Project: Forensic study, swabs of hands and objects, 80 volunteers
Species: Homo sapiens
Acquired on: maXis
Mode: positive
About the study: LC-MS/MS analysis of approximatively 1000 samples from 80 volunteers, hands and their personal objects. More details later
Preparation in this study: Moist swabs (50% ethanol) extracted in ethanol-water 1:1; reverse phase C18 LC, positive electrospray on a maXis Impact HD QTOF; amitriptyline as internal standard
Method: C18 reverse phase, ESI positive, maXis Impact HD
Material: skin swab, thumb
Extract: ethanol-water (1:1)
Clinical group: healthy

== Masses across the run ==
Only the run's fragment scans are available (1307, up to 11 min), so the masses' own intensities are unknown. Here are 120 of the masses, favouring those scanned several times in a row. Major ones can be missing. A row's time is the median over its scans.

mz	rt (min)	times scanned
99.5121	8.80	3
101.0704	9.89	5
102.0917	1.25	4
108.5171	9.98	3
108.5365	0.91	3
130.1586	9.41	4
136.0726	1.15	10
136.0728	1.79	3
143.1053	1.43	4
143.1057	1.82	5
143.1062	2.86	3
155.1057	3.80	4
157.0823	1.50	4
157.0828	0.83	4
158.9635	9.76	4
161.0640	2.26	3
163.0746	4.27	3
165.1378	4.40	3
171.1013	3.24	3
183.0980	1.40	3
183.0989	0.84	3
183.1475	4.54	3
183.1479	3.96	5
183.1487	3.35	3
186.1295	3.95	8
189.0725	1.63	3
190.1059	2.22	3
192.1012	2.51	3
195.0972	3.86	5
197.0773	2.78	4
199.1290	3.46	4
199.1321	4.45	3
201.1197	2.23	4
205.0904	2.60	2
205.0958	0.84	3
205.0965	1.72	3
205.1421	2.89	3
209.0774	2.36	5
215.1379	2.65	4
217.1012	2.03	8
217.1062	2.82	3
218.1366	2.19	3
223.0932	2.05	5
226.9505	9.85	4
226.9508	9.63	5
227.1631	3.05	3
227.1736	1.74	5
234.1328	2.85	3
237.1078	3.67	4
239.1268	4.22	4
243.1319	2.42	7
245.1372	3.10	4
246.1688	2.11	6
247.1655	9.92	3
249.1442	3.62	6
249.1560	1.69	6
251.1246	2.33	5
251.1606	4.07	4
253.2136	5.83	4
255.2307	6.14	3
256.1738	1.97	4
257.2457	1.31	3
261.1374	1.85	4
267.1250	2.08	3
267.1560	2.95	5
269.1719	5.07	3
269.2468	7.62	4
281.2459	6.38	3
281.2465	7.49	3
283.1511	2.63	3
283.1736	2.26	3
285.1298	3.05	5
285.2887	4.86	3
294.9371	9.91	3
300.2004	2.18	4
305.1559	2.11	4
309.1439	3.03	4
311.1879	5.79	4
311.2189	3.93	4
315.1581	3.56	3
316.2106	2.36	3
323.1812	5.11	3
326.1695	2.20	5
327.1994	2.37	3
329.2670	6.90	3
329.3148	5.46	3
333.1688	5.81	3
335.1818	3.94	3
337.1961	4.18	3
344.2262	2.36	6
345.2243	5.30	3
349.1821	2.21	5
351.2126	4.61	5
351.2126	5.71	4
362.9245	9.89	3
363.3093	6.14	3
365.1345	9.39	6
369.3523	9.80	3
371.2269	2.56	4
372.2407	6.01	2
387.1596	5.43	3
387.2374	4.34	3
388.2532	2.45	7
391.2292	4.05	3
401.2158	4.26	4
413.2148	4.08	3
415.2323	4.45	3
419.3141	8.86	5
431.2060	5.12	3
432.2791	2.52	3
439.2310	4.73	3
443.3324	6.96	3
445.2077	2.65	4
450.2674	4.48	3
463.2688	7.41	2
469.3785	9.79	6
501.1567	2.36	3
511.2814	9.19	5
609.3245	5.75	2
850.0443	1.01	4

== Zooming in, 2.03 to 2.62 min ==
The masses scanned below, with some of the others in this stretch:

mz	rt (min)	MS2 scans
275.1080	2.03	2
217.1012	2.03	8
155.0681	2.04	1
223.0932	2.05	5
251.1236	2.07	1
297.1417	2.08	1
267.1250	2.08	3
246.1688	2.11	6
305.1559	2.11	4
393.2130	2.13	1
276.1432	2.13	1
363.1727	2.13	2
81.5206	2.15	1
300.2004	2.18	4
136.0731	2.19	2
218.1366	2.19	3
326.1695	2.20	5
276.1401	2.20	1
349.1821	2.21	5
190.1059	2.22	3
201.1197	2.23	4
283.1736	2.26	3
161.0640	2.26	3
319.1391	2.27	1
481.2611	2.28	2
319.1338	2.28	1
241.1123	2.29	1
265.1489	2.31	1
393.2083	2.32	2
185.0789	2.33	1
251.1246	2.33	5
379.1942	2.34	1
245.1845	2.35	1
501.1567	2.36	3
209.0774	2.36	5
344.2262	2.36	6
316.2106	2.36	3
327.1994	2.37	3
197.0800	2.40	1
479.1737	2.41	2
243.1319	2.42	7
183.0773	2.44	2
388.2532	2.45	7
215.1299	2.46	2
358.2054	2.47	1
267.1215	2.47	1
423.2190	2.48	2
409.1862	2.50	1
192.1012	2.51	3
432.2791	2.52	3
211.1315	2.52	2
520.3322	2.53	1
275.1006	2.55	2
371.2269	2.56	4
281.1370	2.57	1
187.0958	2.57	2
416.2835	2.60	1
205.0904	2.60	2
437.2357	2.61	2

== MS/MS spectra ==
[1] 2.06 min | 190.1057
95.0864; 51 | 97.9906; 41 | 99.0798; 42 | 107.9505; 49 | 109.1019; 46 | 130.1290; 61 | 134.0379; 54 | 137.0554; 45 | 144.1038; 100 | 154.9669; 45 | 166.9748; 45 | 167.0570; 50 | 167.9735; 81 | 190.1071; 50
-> Composition C8H16NO4+; not identified further. This scan alone may not settle the call. Some main peaks are unassigned, so the spectrum may be mixed.

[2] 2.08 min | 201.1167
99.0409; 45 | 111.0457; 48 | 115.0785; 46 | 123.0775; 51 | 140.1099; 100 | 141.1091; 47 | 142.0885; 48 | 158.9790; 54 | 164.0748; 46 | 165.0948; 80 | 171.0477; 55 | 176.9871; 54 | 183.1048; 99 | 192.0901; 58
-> Mass differences fit 2 H2O to 165.0948.

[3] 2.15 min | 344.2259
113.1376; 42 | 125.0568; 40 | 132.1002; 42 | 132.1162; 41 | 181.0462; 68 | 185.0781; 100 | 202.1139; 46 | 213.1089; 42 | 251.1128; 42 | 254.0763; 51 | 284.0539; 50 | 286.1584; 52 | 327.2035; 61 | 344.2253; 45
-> Best ion formula, uncertain: C14H34NO8+. This scan alone may not settle the call. Some main peaks are unassigned, so the spectrum may be mixed.

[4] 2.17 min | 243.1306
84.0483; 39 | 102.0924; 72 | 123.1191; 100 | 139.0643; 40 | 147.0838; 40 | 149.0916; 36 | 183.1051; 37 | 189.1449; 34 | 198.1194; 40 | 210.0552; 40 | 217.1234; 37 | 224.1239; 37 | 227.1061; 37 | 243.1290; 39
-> No annotation.

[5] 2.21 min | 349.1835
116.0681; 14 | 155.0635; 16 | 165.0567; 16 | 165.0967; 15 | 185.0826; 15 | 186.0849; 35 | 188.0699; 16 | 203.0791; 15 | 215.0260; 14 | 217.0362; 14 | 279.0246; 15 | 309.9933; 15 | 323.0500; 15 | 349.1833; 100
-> Best ion formula, uncertain: C14H30NaO8+. Another ion of the same compound would help confirm this. Some main peaks are unassigned, so the spectrum may be mixed.

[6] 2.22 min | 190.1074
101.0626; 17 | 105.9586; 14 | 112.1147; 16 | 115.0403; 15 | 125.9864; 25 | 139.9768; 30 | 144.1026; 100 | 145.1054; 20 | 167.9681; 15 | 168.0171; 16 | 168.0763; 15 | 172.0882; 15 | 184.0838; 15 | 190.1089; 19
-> Best ion formula, uncertain: C8H16NO4+. Some main peaks are unassigned, so the spectrum may be mixed.

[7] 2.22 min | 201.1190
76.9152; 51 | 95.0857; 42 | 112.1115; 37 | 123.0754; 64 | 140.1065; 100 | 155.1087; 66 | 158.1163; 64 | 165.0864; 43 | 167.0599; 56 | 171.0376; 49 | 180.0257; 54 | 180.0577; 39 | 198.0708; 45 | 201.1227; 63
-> Unassigned.

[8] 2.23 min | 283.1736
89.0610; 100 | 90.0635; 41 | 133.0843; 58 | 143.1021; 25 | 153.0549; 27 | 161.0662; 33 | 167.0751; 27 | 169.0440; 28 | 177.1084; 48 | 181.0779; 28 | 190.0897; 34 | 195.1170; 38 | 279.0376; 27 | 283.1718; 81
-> Not annotated.

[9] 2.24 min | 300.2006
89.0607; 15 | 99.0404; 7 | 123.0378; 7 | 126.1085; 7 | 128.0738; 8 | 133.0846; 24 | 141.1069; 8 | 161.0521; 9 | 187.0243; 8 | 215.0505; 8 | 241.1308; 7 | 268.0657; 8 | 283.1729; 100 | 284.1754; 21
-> [M+NH4]+ of C12H26O7, probably Hexaethylene glycol, OCCOCCOCCOCCOCCOCCO. Likely class: Organooxygen compounds. This scan alone may not settle the call.
Peaks: 283.1729 = C12H27O7+ (NH3 lost) | 133.0846 = C6H13O3+ (piece *CCOCCOCCO)
Ranked candidates for C12H26O7 [M+NH4]+: Hexaethylene glycol, OCCOCCOCCOCCOCCOCCO (88%) | other (12%)

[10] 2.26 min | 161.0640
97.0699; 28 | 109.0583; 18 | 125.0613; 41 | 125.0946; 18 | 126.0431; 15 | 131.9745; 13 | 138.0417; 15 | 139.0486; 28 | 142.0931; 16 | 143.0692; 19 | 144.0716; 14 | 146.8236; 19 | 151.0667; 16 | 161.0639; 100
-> Unassigned.

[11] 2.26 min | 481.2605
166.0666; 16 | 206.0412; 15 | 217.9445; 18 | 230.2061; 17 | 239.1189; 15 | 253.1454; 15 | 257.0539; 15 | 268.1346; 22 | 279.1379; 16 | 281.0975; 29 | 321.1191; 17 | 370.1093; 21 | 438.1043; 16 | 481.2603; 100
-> Composition C20H42NaO11+; not identified further. Another ion of the same compound would help confirm this.

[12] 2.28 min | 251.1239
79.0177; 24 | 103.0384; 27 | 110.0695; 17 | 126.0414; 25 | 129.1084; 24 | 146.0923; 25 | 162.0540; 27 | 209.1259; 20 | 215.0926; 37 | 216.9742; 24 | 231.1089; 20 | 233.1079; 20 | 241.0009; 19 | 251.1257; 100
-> Best ion formula, uncertain: C12H20NaO4+. Another ion of the same compound would help confirm this. Some main peaks are unassigned, so the spectrum may be mixed.

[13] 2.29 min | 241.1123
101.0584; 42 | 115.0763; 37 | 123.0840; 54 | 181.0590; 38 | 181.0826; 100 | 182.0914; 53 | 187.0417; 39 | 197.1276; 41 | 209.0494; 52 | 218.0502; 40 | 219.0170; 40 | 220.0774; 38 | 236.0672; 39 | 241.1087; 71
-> Unassigned.

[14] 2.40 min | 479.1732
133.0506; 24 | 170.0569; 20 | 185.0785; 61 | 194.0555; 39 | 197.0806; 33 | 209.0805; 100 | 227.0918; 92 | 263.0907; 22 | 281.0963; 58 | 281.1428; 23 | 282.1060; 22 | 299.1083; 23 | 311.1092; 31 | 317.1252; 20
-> Likely Kelampayoside A, COc1cc(OC2OC(COC3OCC(O)(CO)C3O)C(O)C(O)C2O)cc(OC)c1OC or a close isomer (C20H30O13, [M+H]+).

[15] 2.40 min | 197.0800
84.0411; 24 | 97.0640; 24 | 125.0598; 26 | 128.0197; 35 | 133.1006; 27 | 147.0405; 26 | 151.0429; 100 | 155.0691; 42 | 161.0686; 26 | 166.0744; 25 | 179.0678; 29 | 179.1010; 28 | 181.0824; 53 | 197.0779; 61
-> Mass differences fit C2H2O to 155.0691. Small ions: 125.0598 C7H9O2+.

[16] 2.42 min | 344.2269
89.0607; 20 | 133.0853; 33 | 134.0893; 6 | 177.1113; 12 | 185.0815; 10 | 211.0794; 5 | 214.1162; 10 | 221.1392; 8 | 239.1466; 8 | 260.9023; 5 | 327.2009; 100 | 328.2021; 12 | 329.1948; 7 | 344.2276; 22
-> Best ion formula, uncertain: C14H34NO8+. Another ion of the same compound would help confirm this.
Peaks: 344.2276 = C14H34NO8+ (precursor) | 327.2009 = C14H31O8+ (NH3 lost) | 239.1466 = C10H23O6+ | 185.0815 = C9H13O4+ | 177.1113 = C8H17O4+ | 133.0853 = C6H13O3+

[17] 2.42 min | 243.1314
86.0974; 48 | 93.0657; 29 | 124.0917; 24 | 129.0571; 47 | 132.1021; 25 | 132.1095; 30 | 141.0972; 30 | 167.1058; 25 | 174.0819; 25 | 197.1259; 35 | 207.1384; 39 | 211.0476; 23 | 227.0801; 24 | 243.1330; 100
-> Composition C11H19N2O4+; not identified further. This scan alone may not settle the call.

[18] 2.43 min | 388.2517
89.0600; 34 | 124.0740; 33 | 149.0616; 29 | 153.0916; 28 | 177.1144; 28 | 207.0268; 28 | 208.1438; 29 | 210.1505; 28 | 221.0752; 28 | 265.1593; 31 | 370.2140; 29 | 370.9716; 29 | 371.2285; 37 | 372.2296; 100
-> Best ion formula, uncertain: C16H38NO9+. This scan alone may not settle the call. Some main peaks are unassigned, so the spectrum may be mixed.

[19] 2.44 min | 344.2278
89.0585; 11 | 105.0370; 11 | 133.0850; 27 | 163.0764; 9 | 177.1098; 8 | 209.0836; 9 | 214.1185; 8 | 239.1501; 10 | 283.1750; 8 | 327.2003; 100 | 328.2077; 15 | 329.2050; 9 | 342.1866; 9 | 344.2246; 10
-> [M+NH4]+ of C14H30O8, probably heptaethylene glycol, OCCOCCOCCOCCOCCOCCOCCO. This scan alone may not settle the call.
Peaks: 344.2246 = C14H34NO8+ (precursor) | 327.2003 = C14H31O8+ (NH3 lost) | 283.1750 = C12H27O7+ (piece *OCCOCCOCCOCCOCCOCCO) | 239.1501 = C13H21NO3+• | 133.0850 = C6H13O3+ (piece *CCOCCOCCO) | 89.0585 = C4H9O2+ (piece *CCOCCO)
Ranked candidates for C14H30O8 [M+NH4]+: heptaethylene glycol, OCCOCCOCCOCCOCCOCCOCCO (84%) | other (16%)

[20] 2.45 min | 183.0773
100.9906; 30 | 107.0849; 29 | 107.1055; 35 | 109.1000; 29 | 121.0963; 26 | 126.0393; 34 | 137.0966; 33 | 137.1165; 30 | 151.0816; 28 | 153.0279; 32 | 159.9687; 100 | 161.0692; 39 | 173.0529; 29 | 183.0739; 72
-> Small ions: 121.0963 C4H13N2O2+, 107.0849 C8H11+.

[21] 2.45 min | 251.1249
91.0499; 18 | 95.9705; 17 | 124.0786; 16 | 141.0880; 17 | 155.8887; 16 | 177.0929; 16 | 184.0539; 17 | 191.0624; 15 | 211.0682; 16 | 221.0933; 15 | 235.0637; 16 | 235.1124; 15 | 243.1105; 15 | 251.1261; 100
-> Best ion formula, uncertain: C12H20NaO4+. Some main peaks are unassigned, so the spectrum may be mixed.

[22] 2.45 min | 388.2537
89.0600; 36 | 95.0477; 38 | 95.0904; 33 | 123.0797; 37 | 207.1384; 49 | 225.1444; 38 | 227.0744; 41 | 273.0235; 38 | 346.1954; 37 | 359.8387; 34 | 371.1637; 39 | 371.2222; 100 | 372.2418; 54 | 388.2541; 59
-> Composition C16H38NO9+; not identified further. This scan alone may not settle the call. Some main peaks are unassigned, so the spectrum may be mixed.

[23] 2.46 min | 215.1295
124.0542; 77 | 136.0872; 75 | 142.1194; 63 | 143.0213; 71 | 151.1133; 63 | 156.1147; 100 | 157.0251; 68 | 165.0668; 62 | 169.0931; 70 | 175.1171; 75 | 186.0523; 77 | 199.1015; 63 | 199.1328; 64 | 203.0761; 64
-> Mass differences fit CH2O2 + H2O to 151.1133.

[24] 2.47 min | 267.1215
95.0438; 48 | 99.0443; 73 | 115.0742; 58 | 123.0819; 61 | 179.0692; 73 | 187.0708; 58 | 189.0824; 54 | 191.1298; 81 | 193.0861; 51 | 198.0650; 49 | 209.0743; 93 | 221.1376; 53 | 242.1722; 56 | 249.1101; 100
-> Best ion formula, uncertain: C14H19O5+. Some main peaks are unassigned, so the spectrum may be mixed.

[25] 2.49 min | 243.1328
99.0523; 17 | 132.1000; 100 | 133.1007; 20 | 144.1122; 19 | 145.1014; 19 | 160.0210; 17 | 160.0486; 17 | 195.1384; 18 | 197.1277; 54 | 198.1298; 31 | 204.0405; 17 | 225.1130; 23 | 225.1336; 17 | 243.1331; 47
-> Ion C11H19N2O4+, likely [M+H]+ of C11H18N2O4; structure open. Some main peaks are unassigned, so the spectrum may be mixed.

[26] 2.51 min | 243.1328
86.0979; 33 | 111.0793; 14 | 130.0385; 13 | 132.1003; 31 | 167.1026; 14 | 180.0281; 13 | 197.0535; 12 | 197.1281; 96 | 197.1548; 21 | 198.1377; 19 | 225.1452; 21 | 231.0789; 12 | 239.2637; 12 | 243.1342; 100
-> Ion C11H19N2O4+, likely [M+H]+ of C11H18N2O4; structure open.

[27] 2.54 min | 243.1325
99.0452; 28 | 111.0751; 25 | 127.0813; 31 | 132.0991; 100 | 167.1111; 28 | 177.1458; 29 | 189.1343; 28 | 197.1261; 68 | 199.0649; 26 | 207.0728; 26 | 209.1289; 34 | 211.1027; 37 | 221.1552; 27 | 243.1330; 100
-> Composition C11H19N2O4+; not identified further. This scan alone may not settle the call. Some main peaks are unassigned, so the spectrum may be mixed.

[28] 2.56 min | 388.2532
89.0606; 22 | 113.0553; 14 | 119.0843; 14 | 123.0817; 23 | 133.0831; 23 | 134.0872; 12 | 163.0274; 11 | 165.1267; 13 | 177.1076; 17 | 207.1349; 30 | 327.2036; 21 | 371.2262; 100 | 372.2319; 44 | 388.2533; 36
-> Best ion formula, uncertain: C16H38NO9+. This scan alone may not settle the call.

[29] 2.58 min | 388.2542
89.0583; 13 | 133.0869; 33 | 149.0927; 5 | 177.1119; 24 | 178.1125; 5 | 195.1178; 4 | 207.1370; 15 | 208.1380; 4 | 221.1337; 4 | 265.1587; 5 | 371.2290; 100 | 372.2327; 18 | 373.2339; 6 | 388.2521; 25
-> Best ion formula, uncertain: C16H38NO9+. The call may need more than this one scan.
Peaks: 388.2521 = C16H38NO9+ (precursor) | 371.2290 = C16H35O9+ (NH3 lost) | 207.1370 = C13H19O2+ | 177.1119 = C8H17O4+ | 89.0583 = C4H9O2+
Ranked candidates for C16H34O9 [M+NH4]+: Octaethylene glycol, OCCOCCOCCOCCOCCOCCOCCOCCO (29%) | other (71%)

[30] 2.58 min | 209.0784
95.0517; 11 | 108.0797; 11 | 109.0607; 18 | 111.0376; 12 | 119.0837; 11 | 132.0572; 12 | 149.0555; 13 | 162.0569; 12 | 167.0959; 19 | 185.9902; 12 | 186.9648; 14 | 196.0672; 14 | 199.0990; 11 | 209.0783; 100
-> Composition C9H14NaO4+; not identified further. Another ion of the same compound would help confirm this. Some main peaks are unassigned, so the spectrum may be mixed.

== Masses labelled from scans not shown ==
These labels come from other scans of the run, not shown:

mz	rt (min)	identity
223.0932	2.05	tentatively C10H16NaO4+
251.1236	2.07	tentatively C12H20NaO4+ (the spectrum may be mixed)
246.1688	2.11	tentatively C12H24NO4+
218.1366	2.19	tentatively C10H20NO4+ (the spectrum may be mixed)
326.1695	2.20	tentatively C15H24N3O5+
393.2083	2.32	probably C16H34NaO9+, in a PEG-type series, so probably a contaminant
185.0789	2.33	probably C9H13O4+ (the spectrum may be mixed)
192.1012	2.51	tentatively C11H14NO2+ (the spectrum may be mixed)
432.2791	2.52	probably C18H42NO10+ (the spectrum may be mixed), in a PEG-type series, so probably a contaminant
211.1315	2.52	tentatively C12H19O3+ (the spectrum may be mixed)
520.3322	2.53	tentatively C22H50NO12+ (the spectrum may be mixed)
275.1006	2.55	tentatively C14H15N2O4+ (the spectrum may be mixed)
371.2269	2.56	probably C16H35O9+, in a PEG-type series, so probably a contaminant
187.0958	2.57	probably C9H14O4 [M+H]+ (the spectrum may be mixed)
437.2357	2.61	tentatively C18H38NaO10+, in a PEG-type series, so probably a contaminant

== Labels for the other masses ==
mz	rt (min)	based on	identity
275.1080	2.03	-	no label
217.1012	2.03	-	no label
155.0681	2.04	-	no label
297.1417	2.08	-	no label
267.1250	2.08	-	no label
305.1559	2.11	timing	probably [M+Na]+ of the molecule that gives 300.2004 (likely Hexaethylene glycol), usually a lab contaminant
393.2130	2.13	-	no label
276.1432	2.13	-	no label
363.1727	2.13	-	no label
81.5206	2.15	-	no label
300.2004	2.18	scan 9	likely Hexaethylene glycol, C12H26O7 [M+NH4]+, usually a lab contaminant
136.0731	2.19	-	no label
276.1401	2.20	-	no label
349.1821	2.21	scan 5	tentatively C14H30NaO8+ (the spectrum may be mixed), in a PEG-type series, so probably a contaminant
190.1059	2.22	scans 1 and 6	probably C8H16NO4+ (the spectrum may be mixed)
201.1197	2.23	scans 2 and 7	no label
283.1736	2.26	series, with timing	probably [M+H]+ of the molecule that gives 300.2004 (likely Hexaethylene glycol), usually a lab contaminant
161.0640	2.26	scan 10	no label
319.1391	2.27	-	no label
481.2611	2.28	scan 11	probably C20H42NaO11+, in a PEG-type series, so probably a contaminant
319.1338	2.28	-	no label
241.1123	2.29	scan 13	no label
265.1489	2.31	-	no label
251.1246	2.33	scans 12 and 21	tentatively C12H20NaO4+ (the spectrum may be mixed)
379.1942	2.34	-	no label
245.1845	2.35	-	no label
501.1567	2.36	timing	probably [M+Na]+ of the molecule that gives 479.1737 (likely Kelampayoside A or an isomer)
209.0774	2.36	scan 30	probably C9H14NaO4+ (the spectrum may be mixed)
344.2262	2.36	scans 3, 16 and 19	likely heptaethylene glycol, C14H30O8 [M+NH4]+, usually a lab contaminant
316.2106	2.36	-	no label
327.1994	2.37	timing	probably [M+H]+ of the molecule that gives 344.2262 (likely heptaethylene glycol), usually a lab contaminant
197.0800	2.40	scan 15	no label
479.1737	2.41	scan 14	likely Kelampayoside A or an isomer, C20H30O13 [M+H]+
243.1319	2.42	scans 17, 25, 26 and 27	probably C11H18N2O4 [M+H]+ (the spectrum may be mixed)
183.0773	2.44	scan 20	no label
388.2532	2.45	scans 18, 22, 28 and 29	tentatively C16H38NO9+ (the spectrum may be mixed), in a PEG-type series, so probably a contaminant
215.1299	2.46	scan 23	no label
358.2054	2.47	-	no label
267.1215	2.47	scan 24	tentatively C14H19O5+ (the spectrum may be mixed)
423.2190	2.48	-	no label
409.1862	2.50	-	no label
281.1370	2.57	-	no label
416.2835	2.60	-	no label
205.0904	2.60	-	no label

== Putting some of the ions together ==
- At 2.18 min, 3 masses probably come from one molecule, likely Hexaethylene glycol (C12H26O7), usually a lab contaminant: 300.2004 [M+NH4]+, 283.1736 [M+H]+ and 305.1559 [M+Na]+.
- At 2.36 min, 2 masses probably come from one molecule, likely heptaethylene glycol (C14H30O8), usually a lab contaminant: 344.2262 [M+NH4]+ and 327.1994 [M+H]+.
- At 2.41 min, 2 masses probably come from one molecule, likely Kelampayoside A or an isomer (C20H30O13): 479.1737 [M+H]+ and 501.1567 [M+Na]+.